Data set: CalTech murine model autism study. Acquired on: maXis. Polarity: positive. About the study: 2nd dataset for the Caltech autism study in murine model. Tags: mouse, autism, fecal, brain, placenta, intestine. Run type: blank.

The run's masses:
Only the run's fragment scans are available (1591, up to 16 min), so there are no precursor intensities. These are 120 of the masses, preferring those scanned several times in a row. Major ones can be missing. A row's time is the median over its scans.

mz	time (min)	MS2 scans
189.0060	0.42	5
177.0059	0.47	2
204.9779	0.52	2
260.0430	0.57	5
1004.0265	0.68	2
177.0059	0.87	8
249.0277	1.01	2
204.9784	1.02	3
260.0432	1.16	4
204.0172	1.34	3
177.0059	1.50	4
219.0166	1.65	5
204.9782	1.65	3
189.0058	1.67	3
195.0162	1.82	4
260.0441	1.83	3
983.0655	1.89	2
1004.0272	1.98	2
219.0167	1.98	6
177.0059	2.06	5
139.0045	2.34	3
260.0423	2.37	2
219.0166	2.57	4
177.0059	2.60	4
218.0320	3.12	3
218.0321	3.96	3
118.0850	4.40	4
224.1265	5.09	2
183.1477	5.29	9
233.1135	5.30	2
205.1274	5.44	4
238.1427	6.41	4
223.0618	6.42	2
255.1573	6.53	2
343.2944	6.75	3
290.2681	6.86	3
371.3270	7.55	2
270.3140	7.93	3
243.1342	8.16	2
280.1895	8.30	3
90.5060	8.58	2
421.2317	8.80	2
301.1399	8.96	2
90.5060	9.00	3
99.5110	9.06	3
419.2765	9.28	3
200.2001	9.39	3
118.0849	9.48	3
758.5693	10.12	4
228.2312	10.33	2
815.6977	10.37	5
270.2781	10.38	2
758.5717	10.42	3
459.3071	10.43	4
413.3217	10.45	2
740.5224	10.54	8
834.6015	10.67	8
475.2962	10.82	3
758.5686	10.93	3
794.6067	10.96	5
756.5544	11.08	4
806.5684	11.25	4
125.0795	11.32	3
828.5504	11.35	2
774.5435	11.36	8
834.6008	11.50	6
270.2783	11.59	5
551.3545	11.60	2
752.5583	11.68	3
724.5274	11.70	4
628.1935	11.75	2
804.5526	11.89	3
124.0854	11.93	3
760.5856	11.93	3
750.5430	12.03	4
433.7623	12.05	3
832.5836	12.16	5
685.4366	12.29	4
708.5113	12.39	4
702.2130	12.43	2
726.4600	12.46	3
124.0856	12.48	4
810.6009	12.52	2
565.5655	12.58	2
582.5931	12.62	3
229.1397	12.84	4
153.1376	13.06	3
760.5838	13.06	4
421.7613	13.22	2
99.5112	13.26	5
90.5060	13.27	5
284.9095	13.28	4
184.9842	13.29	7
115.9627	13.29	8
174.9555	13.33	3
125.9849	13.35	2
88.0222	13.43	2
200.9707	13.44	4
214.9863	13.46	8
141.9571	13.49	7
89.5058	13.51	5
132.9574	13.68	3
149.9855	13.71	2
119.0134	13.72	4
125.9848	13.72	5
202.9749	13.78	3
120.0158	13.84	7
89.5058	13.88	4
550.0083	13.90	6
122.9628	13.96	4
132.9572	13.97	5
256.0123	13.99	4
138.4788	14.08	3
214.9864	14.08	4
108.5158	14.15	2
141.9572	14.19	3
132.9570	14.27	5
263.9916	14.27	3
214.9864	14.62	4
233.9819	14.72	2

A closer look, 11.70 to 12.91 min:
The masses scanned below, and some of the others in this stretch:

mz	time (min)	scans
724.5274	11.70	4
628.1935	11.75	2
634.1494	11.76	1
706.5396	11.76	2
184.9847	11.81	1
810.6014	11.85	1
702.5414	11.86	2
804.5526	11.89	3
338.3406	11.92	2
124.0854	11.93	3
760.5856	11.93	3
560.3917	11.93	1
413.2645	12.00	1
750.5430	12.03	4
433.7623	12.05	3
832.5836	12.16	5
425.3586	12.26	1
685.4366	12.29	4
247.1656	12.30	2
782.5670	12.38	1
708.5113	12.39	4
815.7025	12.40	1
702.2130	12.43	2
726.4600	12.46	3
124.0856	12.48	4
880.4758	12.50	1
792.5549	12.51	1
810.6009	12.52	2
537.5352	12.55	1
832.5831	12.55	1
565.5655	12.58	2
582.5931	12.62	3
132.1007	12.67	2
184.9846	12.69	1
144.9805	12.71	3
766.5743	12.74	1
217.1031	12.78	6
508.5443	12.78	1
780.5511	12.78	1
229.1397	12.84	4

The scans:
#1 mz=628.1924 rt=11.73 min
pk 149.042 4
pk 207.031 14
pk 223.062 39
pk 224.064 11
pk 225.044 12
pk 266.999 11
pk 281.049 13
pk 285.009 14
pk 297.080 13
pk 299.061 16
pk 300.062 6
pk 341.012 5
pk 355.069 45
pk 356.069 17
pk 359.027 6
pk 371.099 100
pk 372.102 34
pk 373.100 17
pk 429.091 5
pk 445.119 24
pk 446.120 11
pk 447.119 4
Level 4: C27H34NO16+.
Assigned peaks: m/z 266.999 C7H7O11+; m/z 281.049 C9H13O10+; m/z 285.009 C7H9O12+; m/z 297.080 C10H17O10+; m/z 299.061 C9H15O11+; m/z 341.012 C13H9O11+; m/z 445.119 C15H25O15+

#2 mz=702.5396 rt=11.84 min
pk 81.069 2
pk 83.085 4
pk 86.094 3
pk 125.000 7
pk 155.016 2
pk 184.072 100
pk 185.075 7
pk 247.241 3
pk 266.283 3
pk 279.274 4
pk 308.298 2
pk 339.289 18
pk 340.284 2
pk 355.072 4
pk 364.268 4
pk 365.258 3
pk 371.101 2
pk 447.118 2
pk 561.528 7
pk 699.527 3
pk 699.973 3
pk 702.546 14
Ion formula C39H77NO7P+; adduct and structure open. Likely class: Glycerophospholipids. A better scan would help confirm this.
Assigned peaks: m/z 125.000 C2H6O4P+; m/z 184.072 C5H15NO4P+; m/z 339.289 C21H39O3+; m/z 702.546 precursor

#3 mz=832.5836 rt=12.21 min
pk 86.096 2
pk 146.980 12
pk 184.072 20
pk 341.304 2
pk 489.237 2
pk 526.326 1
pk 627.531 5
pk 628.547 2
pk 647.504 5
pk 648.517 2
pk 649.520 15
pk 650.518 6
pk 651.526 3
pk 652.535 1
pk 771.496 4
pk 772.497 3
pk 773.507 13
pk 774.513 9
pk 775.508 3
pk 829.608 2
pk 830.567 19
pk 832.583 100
Likely formula C48H82NO8P ([M+H]+, ion C48H83NO8P+). Likely class: Glycerophospholipids. A better scan would help confirm this.
Assigned peaks: m/z 86.096 C5H12N+; m/z 184.072 C5H15NO4P+; m/z 341.304 C21H41O3+; m/z 489.237 C27H38O6P+; m/z 526.326 C28H49NO6P+; m/z 627.531 C41H71O4+; m/z 773.507 C45H74O8P+ (C3H9N lost); m/z 832.583 precursor

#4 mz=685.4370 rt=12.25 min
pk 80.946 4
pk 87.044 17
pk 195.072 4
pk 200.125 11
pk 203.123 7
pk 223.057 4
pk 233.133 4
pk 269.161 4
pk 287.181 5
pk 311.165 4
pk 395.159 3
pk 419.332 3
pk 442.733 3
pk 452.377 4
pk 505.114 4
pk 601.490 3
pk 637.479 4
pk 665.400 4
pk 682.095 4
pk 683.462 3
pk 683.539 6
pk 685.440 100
Tentative composition C42H63NaO4P+. This ion alone may not settle the call.

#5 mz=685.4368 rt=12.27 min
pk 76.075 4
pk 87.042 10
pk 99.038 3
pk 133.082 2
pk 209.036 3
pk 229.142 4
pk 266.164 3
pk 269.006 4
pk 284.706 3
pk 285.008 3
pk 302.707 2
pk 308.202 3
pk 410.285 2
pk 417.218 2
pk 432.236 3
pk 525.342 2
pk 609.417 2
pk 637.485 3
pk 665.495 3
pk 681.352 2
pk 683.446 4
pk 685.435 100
Tentative composition C42H63NaO4P+. This ion alone may not settle the call.

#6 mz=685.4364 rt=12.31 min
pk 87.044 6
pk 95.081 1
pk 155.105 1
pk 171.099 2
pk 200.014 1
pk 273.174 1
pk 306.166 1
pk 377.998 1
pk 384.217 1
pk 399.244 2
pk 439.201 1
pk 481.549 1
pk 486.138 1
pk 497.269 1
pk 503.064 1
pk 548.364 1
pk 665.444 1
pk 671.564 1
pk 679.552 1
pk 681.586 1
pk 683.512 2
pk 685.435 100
Tentative composition C42H63NaO4P+. This ion alone may not settle the call.

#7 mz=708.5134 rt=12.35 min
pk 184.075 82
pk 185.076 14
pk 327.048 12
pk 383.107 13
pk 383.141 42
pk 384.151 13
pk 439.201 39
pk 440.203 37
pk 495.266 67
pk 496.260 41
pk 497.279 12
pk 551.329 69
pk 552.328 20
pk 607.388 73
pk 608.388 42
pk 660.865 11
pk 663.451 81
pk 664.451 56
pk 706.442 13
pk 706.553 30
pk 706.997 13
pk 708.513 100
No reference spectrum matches. No formula scored well. Losses from the precursor: C2H7N to 663.451.

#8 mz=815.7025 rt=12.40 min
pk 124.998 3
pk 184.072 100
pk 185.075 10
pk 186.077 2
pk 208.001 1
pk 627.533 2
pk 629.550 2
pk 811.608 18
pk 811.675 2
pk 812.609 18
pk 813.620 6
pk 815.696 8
Lipid: SM 42:1;O2 (C47H95N2O6P, [M+H]+).
Assigned peaks: m/z 184.072 C5H15NO4P+; m/z 815.696 precursor

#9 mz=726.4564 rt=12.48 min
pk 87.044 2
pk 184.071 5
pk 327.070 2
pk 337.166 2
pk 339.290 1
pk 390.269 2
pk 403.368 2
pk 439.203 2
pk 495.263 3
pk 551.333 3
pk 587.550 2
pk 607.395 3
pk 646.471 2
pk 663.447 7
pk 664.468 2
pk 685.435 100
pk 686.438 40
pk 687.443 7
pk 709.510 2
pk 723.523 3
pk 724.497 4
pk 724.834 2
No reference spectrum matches. Formula candidates: C42H64NO9+, score 0.15.

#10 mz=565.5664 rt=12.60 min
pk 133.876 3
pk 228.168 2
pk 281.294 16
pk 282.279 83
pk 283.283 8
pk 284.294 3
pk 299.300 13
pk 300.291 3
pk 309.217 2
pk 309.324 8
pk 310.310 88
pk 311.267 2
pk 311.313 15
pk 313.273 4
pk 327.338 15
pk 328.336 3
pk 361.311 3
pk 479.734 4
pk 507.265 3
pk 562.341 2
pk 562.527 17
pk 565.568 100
Tentatively N-[2-(hexadecanoylamino)ethyl]octadecanamide, CCCCCCCCCCCCCCCCCC(=O)NCCNC(=O)CCCCCCCCCCCCCCC or a related isomer (C36H72N2O2, [M+H]+).
Assigned peaks: m/z 281.294 C18H37N2+; m/z 282.279 C18H36NO+; m/z 309.324 C20H41N2+; m/z 310.310 C20H40NO+; m/z 327.338 C20H43N2O+; m/z 565.568 precursor

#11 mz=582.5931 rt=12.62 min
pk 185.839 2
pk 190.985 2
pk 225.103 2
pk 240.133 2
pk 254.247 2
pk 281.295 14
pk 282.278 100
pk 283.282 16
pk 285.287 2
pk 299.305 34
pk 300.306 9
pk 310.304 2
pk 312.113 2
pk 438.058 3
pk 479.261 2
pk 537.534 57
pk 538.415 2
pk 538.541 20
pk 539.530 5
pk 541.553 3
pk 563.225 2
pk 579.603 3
Comes out with scan 10, and together they fit one molecule, C36H72N2O2, as [M+H]+ there and [M+NH4]+ here. Tentatively N-[2-(hexadecanoylamino)ethyl]octadecanamide, CCCCCCCCCCCCCCCCCC(=O)NCCNC(=O)CCCCCCCCCCCCCCC or a related isomer (C36H72N2O2, [M+NH4]+).
Assigned peaks: m/z 281.295 C18H37N2+; m/z 282.278 C18H36NO+; m/z 299.305 C18H39N2O+; m/z 537.534 C34H69N2O2+ (C2H7N lost)

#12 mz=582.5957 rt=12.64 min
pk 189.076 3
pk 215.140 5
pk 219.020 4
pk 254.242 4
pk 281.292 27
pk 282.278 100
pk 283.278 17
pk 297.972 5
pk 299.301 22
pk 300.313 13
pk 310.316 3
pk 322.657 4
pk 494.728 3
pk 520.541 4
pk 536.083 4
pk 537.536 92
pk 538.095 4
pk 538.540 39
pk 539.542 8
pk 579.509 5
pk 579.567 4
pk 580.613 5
Elutes with scan 10, and together they fit one molecule, C36H72N2O2, as [M+H]+ there and [M+NH4]+ here. [M+NH4]+ of C36H72N2O2; probably N-[2-(hexadecanoylamino)ethyl]octadecanamide, CCCCCCCCCCCCCCCCCC(=O)NCCNC(=O)CCCCCCCCCCCCCCC or a near isomer.
Assigned peaks: m/z 282.278 C18H36NO+; m/z 520.541 C35H70NO+ (CH6N2O lost); m/z 537.536 C34H69N2O2+ (C2H7N lost)

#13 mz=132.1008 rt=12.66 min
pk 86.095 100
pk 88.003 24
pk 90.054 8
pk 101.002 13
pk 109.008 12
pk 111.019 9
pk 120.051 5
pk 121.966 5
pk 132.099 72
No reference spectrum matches. No formula scored well. Losses from the precursor: CH2O2 to 86.095.

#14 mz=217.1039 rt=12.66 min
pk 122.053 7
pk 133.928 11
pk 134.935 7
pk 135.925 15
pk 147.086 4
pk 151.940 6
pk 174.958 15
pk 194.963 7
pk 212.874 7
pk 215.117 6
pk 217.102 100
Likely inorganic or metal-containing ion. A better scan would help confirm this.

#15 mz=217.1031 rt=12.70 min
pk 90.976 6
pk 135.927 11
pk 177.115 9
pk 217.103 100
Likely inorganic or metal-containing ion. A better scan would help confirm this.

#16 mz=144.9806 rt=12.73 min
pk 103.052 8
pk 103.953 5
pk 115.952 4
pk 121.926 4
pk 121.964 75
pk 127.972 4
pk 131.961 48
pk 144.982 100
Likely inorganic or metal-containing ion.

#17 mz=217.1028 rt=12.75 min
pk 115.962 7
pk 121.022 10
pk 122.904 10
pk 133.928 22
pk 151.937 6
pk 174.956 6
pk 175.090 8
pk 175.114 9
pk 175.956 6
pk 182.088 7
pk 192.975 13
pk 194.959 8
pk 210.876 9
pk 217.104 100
Likely inorganic or metal-containing ion. A better scan would help confirm this.

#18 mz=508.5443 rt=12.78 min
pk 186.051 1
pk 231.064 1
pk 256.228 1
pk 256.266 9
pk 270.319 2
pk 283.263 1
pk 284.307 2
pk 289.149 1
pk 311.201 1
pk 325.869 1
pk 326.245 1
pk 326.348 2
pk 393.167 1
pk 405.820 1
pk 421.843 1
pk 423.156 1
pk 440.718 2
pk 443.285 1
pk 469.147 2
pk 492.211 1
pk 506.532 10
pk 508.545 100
Tentative composition C34H70NO+.

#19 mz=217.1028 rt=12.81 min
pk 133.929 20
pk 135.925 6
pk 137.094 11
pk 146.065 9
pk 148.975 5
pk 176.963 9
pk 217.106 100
Likely inorganic or metal-containing ion. A better scan would help confirm this.

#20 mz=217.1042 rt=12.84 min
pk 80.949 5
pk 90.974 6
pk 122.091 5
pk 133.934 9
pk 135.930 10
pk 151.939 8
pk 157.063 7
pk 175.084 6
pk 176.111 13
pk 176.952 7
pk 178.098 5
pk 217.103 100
Likely inorganic or metal-containing ion. A better scan would help confirm this.

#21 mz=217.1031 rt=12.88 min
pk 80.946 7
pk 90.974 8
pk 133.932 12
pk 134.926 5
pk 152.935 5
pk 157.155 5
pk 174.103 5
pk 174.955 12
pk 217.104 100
Likely inorganic or metal-containing ion. A better scan would help confirm this.

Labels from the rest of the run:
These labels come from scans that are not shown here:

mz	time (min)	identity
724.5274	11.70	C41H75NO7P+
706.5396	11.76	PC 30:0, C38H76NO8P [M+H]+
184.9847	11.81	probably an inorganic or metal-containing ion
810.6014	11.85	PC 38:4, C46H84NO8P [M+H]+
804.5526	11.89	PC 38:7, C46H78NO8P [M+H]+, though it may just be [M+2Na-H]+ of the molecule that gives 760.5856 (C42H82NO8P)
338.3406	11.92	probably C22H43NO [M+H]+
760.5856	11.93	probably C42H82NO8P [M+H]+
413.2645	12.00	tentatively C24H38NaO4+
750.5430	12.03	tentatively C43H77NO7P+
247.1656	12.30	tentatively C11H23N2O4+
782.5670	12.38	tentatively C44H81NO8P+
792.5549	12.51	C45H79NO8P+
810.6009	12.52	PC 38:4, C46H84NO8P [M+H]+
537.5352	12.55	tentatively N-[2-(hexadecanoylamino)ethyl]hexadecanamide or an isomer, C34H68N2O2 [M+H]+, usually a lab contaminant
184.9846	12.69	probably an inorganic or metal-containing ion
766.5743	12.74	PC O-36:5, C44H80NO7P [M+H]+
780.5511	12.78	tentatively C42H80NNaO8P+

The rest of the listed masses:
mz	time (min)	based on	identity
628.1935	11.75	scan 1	C27H34NO16+
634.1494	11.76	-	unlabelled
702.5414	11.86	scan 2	probably C39H77NO7P+
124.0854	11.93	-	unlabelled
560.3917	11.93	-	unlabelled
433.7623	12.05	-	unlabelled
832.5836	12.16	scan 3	probably C48H82NO8P [M+H]+
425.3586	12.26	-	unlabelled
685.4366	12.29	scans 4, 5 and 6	tentatively C42H63NaO4P+
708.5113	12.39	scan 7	unlabelled
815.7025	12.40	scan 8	SM 42:1;O2, C47H95N2O6P [M+H]+
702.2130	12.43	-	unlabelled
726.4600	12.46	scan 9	unlabelled
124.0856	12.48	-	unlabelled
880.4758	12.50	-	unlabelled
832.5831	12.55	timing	probably [M+Na]+ of the molecule that gives 810.6009 (PC 38:4)
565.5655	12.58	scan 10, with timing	probably [M+H]+ of the molecule that gives 582.5931 (likely N-[2-(hexadecanoylamino)ethyl]octadecanamide or an isomer), usually a lab contaminant
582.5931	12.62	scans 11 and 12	likely N-[2-(hexadecanoylamino)ethyl]octadecanamide or an isomer, C36H72N2O2 [M+NH4]+, usually a lab contaminant
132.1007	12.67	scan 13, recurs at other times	unlabelled (perhaps background, or a peak's tail)
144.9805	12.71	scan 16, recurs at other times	probably an inorganic or metal-containing ion (perhaps background, or a peak's tail)
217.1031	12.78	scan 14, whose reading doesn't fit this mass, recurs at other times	unlabelled (perhaps background, or a peak's tail)
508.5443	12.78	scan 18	tentatively C34H70NO+
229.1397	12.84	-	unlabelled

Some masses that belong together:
- At 12.52 min, 2 masses probably come from one molecule, PC 38:4 (C46H84NO8P): 810.6009 [M+H]+ and 832.5831 [M+Na]+.
- At 12.62 min, 2 masses probably come from one molecule, likely N-[2-(hexadecanoylamino)ethyl]octadecanamide or an isomer (C36H72N2O2), usually a lab contaminant: 582.5931 [M+NH4]+ and 565.5655 [M+H]+.